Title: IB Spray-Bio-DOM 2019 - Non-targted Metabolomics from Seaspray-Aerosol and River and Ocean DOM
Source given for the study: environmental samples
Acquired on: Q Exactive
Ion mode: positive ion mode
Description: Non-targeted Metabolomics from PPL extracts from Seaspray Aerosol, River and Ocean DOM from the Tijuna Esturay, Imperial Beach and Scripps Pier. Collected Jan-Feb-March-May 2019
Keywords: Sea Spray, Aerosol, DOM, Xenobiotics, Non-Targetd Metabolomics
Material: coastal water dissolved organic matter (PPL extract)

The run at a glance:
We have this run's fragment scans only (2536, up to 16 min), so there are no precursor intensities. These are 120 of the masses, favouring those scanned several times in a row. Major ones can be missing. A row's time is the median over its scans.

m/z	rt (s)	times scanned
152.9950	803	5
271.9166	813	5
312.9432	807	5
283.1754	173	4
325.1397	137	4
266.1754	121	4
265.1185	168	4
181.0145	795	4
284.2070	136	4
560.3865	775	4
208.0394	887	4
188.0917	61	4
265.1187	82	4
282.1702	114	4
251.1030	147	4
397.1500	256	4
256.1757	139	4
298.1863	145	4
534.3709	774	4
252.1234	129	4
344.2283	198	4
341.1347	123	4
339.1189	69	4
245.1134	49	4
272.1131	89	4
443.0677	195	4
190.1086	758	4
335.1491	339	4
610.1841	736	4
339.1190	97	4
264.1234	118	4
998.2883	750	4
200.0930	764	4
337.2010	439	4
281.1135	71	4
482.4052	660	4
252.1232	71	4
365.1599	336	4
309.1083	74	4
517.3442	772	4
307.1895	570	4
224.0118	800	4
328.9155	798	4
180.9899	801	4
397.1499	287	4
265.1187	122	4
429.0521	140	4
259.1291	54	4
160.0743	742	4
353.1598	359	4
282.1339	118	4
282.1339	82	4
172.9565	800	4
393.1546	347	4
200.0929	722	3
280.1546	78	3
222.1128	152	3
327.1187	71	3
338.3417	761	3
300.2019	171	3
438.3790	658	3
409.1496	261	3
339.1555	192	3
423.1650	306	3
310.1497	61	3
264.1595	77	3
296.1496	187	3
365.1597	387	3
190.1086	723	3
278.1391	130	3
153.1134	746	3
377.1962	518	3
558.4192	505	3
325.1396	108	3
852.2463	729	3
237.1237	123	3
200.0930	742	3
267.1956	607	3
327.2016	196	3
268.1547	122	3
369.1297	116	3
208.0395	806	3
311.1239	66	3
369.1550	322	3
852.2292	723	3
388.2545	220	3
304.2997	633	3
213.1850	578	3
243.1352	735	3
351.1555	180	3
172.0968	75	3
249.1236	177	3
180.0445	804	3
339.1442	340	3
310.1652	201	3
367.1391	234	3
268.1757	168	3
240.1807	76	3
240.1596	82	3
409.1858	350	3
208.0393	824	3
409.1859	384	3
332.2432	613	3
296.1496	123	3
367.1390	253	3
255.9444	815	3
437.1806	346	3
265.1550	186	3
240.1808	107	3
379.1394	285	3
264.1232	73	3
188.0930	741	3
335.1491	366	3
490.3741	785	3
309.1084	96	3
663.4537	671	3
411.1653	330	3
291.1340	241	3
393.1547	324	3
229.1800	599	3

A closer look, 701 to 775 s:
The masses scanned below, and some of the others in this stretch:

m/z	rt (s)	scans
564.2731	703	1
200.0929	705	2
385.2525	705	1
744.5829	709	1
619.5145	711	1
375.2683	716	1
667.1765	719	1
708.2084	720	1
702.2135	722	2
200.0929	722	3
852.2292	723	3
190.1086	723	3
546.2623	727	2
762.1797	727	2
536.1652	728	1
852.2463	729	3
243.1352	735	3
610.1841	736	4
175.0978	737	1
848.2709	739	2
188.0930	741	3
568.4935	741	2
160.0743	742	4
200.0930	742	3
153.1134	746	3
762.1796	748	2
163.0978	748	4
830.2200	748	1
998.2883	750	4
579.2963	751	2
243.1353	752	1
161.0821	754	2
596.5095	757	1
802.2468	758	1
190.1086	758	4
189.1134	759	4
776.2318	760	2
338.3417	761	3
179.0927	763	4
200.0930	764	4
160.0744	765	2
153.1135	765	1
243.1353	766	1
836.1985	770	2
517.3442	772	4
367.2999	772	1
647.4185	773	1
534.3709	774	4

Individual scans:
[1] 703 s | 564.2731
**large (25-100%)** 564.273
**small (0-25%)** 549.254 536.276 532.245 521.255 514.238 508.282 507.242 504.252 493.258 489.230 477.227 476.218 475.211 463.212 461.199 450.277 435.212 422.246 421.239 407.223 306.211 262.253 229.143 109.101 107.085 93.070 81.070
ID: Precursor loses C2H4O2 to 504.252. Small ions: 109.101 C8H13+, 107.085 C8H11+, 93.070 C7H9+, 81.070 C6H9+.

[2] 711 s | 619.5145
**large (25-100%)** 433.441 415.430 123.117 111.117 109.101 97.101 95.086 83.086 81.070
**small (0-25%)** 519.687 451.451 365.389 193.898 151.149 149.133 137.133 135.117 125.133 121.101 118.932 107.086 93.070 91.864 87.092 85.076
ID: C35H71O8+; most likely C35H70O8 as [M+H]+. No structure assigned.
Peak assignments: 451.451 = C30H59O2+ (loss of C5H12O6); 149.133 = C11H17+; 137.133 = C10H17+; 135.117 = C10H15+; 125.133 = C9H17+; 123.117 = C9H15+; 121.101 = C9H13+; 111.117 = C8H15+; 109.101 = C8H13+; 107.086 = C8H11+; 97.101 = C7H13+; 95.086 = C7H11+; 93.070 = C7H9+; 83.086 = C6H11+; 81.070 = C6H9+

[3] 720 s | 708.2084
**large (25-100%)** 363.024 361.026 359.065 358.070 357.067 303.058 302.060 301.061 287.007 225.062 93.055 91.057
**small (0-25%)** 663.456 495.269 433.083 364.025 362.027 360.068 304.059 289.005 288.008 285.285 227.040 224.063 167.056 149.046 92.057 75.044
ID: Small ions: 167.056 C6H7N4O2+, 149.046 C6H5N4O+, 93.055 C3H9O3+, 75.044 C3H7O2+.

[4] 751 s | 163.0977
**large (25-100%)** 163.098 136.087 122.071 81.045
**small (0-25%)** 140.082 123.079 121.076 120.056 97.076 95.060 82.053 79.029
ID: The ion is C8H11N4+.
Peak assignments: 163.098 = precursor; 136.087 = C7H10N3+ (loss of HCN); 123.079 = C6H9N3+•; 122.071 = C6H8N3+ (loss of C2H3N); 97.076 = C5H9N2+ (loss of C3H2N2); 95.060 = C5H7N2+ (loss of C3H4N2); 81.045 = C4H5N2+ (loss of C4H6N2)

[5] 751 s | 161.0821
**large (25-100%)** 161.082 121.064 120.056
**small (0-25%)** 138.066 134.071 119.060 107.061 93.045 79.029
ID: The ion is C8H9N4+.
Peak assignments: 161.082 = precursor; 134.071 = C7H8N3+ (loss of HCN); 121.064 = C6H7N3+•; 120.056 = C6H6N3+ (loss of C2H3N); 93.045 = C5H5N2+ (loss of C3H4N2); 79.029 = C4H3N2+ (loss of C4H6N2)

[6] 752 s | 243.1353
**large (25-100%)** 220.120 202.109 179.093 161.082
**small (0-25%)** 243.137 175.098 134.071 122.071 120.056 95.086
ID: The ion is C12H15N6+. Another ion of the same compound would help confirm this.
Peak assignments: 243.137 = precursor; 202.109 = C10H12N5+ (loss of C2H3N); 161.082 = C8H9N4+ (loss of C4H6N2); 120.056 = C6H6N3+ (loss of C6H9N3)

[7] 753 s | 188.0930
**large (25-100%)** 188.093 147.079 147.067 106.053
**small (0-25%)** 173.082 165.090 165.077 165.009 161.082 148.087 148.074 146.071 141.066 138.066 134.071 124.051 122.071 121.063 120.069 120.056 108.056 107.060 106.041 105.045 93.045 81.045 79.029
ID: The ion is C9H10N5+.
Peak assignments: 188.093 = precursor; 161.082 = C8H9N4+ (loss of HCN); 147.079 = C8H9N3+•; 147.067 = C7H7N4+ (loss of C2H3N); 146.071 = C8H8N3+ (loss of CH2N2); 122.071 = C6H8N3+ (loss of C3H2N2); 120.056 = C6H6N3+ (loss of C3H4N2); 107.060 = C6H7N2+ (loss of C3H3N3); 106.053 = C6H6N2+•; 106.041 = C5H4N3+ (loss of C4H6N2); 105.045 = C6H5N2+ (loss of C3H5N3); 79.029 = C4H3N2+ (loss of C5H7N3)

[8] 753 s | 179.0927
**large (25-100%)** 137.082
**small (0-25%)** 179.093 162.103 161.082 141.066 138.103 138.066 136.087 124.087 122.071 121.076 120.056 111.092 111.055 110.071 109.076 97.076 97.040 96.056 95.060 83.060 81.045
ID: The ion is C8H11N4O+.
Peak assignments: 179.093 = precursor; 161.082 = C8H9N4+ (loss of H2O); 138.066 = C6H8N3O+ (loss of C2H3N); 137.082 = C6H9N4+ (loss of C2H2O); 136.087 = C7H10N3+ (loss of HNCO); 122.071 = C6H8N3+ (loss of C2H3NO); 120.056 = C6H6N3+ (loss of C2H5NO); 110.071 = C5H8N3+ (loss of C3H3NO); 97.076 = C5H9N2+ (loss of C3H2N2O); 97.040 = C4H5N2O+ (loss of C4H6N2); 96.056 = C4H6N3+ (loss of C4H5NO); 95.060 = C5H7N2+ (loss of C3H4N2O); 81.045 = C4H5N2+ (loss of C4H6N2O)

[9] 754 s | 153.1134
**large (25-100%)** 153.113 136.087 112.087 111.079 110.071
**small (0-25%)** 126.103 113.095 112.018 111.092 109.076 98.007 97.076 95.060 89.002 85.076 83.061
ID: The ion is C7H13N4+.
Peak assignments: 153.113 = precursor; 136.087 = C7H10N3+ (loss of NH3); 112.087 = C5H10N3+ (loss of C2H3N); 111.092 = C6H11N2+ (loss of CH2N2); 110.071 = C5H8N3+ (loss of C2H5N); 109.076 = C6H9N2+ (loss of CH4N2); 95.060 = C5H7N2+ (loss of C2H6N2); 85.076 = C4H9N2+ (loss of C3H4N2)

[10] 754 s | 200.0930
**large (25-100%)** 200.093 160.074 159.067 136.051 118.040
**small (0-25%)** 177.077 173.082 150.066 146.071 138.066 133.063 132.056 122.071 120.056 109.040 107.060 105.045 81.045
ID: The ion is C10H10N5+.
Peak assignments: 200.093 = precursor; 173.082 = C9H9N4+ (loss of HCN); 160.074 = C8H8N4+•; 159.067 = C8H7N4+ (loss of C2H3N); 133.063 = C7H7N3+•; 132.056 = C7H6N3+ (loss of C3H4N2); 120.056 = C6H6N3+ (loss of C4H4N2); 118.040 = C6H4N3+ (loss of C4H6N2)

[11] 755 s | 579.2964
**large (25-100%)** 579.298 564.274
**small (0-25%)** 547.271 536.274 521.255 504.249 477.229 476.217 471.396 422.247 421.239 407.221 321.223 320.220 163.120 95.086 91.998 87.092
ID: C35H39N4O4+; most likely C35H38N4O4 as [M+H]+. No structure assigned. Likely class: Tetrapyrroles and derivatives.
Ranked candidates for C35H38N4O4 [M+H]+: CCC1=C(C)C2=NC1=CC1=C(C)C3=C(O)CC(=C4NC(=C(C)C5=NC(=C2)C(C(C)=O)=C5C)C(C)C4CCC(=O)OC)C3=N1 0.12; CCC(O)=C1C2=NC(=C1C)C=C1NC(=C3CC(=O)C4=C(C)C(=CC5=NC(=C2)C(C)=C5CC)N=C34)C(CCC(=O)OC)C1C 0.06; other 0.82
Peak assignments: 579.298 = precursor; 564.274 = C34H36N4O4+•; 547.271 = C34H35N4O3+ (loss of CH4O); 521.255 = C32H33N4O3+ (loss of C3H6O); 477.229 = C30H29N4O2+ (loss of C5H10O2); 421.239 = C28H29N4+ (loss of C7H10O4); 407.221 = C26H31O4+ (loss of C9H8N4); 95.086 = C7H11+; 91.998 = CH2NO4+; 87.092 = C4H11N2+

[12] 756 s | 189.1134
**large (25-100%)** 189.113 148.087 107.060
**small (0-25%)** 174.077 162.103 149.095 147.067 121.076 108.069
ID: The ion is C10H13N4+.
Peak assignments: 189.113 = precursor; 148.087 = C8H10N3+ (loss of C2H3N); 107.060 = C6H7N2+ (loss of C4H6N2)

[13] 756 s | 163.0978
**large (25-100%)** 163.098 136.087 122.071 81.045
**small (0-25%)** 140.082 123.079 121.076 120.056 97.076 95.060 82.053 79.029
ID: The ion is C8H11N4+.
Peak assignments: 163.098 = precursor; 136.087 = C7H10N3+ (loss of HCN); 123.079 = C6H9N3+•; 122.071 = C6H8N3+ (loss of C2H3N); 97.076 = C5H9N2+ (loss of C3H2N2); 95.060 = C5H7N2+ (loss of C3H4N2); 81.045 = C4H5N2+ (loss of C4H6N2)

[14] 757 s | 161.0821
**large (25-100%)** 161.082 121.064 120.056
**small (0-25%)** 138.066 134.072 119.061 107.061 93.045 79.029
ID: The ion is C8H9N4+.
Peak assignments: 161.082 = precursor; 134.072 = C7H8N3+ (loss of HCN); 121.064 = C6H7N3+•; 120.056 = C6H6N3+ (loss of C2H3N); 93.045 = C5H5N2+ (loss of C3H4N2); 79.029 = C4H3N2+ (loss of C4H6N2)

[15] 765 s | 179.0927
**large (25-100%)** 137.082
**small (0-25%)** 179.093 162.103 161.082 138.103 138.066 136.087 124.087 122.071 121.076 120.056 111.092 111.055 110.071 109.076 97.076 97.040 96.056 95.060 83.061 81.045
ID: The ion is C8H11N4O+.
Peak assignments: 179.093 = precursor; 161.082 = C8H9N4+ (loss of H2O); 138.066 = C6H8N3O+ (loss of C2H3N); 137.082 = C6H9N4+ (loss of C2H2O); 136.087 = C7H10N3+ (loss of HNCO); 122.071 = C6H8N3+ (loss of C2H3NO); 120.056 = C6H6N3+ (loss of C2H5NO); 111.092 = C6H11N2+ (loss of C2N2O); 111.055 = C5H7N2O+ (loss of C3H4N2); 110.071 = C5H8N3+ (loss of C3H3NO); 97.076 = C5H9N2+ (loss of C3H2N2O); 97.040 = C4H5N2O+ (loss of C4H6N2); 96.056 = C4H6N3+ (loss of C4H5NO); 95.060 = C5H7N2+ (loss of C3H4N2O); 81.045 = C4H5N2+ (loss of C4H6N2O)

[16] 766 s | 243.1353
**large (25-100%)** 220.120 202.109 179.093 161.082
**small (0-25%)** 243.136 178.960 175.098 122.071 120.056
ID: The ion is C12H15N6+. Another ion of the same compound would help confirm this.
Peak assignments: 243.136 = precursor; 202.109 = C10H12N5+ (loss of C2H3N); 161.082 = C8H9N4+ (loss of C4H6N2); 120.056 = C6H6N3+ (loss of C6H9N3)

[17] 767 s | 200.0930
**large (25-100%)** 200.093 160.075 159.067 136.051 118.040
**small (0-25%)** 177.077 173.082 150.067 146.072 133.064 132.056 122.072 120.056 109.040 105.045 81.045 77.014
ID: The ion is C10H10N5+.
Peak assignments: 200.093 = precursor; 173.082 = C9H9N4+ (loss of HCN); 160.075 = C8H8N4+•; 159.067 = C8H7N4+ (loss of C2H3N); 133.064 = C7H7N3+•; 132.056 = C7H6N3+ (loss of C3H4N2); 122.072 = C6H8N3+ (loss of C4H2N2); 118.040 = C6H4N3+ (loss of C4H6N2)

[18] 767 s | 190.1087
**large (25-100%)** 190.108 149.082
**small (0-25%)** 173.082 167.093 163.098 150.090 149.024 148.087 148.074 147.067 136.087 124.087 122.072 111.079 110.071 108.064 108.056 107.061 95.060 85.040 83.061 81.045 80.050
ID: The ion is C9H12N5+.
Peak assignments: 190.108 = precursor; 173.082 = C9H9N4+ (loss of NH3); 163.098 = C8H11N4+ (loss of HCN); 149.082 = C7H9N4+ (loss of C2H3N); 148.087 = C8H10N3+ (loss of CH2N2); 147.067 = C7H7N4+ (loss of C2H5N); 124.087 = C6H10N3+ (loss of C3H2N2); 122.072 = C6H8N3+ (loss of C3H4N2); 110.071 = C5H8N3+ (loss of C4H4N2); 108.056 = C5H6N3+ (loss of C4H6N2); 107.061 = C6H7N2+ (loss of C3H5N3); 81.045 = C4H5N2+ (loss of C5H7N3); 80.050 = C5H6N+ (loss of C4H6N4)

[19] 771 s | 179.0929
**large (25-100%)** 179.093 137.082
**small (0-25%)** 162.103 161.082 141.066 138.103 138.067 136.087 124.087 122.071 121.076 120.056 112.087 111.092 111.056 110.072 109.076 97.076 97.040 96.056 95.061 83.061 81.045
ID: The ion is C8H11N4O+.
Peak assignments: 179.093 = precursor; 161.082 = C8H9N4+ (loss of H2O); 138.067 = C6H8N3O+ (loss of C2H3N); 137.082 = C6H9N4+ (loss of C2H2O); 136.087 = C7H10N3+ (loss of HNCO); 122.071 = C6H8N3+ (loss of C2H3NO); 120.056 = C6H6N3+ (loss of C2H5NO); 111.092 = C6H11N2+ (loss of C2N2O); 111.056 = C5H7N2O+ (loss of C3H4N2); 110.072 = C5H8N3+ (loss of C3H3NO); 97.076 = C5H9N2+ (loss of C3H2N2O); 97.040 = C4H5N2O+ (loss of C4H6N2); 96.056 = C4H6N3+ (loss of C4H5NO); 95.061 = C5H7N2+ (loss of C3H4N2O); 81.045 = C4H5N2+ (loss of C4H6N2O)

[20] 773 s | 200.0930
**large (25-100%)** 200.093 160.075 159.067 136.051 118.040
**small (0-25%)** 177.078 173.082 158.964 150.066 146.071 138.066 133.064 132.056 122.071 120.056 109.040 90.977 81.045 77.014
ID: The ion is C10H10N5+.
Peak assignments: 200.093 = precursor; 173.082 = C9H9N4+ (loss of HCN); 160.075 = C8H8N4+•; 159.067 = C8H7N4+ (loss of C2H3N); 133.064 = C7H7N3+•; 132.056 = C7H6N3+ (loss of C3H4N2); 118.040 = C6H4N3+ (loss of C4H6N2)

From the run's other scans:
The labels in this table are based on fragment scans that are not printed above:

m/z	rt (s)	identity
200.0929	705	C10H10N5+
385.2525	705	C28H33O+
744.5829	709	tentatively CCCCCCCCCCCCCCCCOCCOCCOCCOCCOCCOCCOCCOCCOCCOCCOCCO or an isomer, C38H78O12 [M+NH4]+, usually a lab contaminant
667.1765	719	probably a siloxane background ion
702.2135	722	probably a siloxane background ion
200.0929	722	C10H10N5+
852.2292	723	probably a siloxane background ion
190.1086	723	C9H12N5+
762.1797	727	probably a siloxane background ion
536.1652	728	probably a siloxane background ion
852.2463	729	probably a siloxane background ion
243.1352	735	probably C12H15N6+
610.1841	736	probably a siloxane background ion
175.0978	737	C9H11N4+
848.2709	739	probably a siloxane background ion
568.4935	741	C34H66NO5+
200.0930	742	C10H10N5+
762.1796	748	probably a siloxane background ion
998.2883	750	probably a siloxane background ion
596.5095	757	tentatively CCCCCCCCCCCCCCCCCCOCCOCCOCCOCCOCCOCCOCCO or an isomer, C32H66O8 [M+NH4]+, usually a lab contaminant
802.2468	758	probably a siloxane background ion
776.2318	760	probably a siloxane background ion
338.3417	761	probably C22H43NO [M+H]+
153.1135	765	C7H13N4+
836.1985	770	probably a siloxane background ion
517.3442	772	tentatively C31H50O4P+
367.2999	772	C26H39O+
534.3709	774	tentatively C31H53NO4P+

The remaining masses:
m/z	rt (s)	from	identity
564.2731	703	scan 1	unassigned
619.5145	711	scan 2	probably C35H70O8 [M+H]+
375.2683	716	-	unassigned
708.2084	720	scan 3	unassigned
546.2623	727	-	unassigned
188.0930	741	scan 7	C9H10N5+
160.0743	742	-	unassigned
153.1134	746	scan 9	C7H13N4+
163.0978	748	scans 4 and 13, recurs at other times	C8H11N4+ (perhaps background, or a peak's tail)
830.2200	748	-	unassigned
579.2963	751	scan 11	probably C35H38N4O4 [M+H]+
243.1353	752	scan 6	probably C12H15N6+
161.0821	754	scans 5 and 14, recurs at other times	C8H9N4+ (perhaps background, or a peak's tail)
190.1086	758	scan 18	C9H12N5+
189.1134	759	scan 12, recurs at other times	C10H13N4+ (perhaps background, or a peak's tail)
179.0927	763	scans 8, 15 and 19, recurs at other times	C8H11N4O+ (perhaps background, or a peak's tail)
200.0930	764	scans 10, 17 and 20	C10H10N5+
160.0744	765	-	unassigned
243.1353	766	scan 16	probably C12H15N6+
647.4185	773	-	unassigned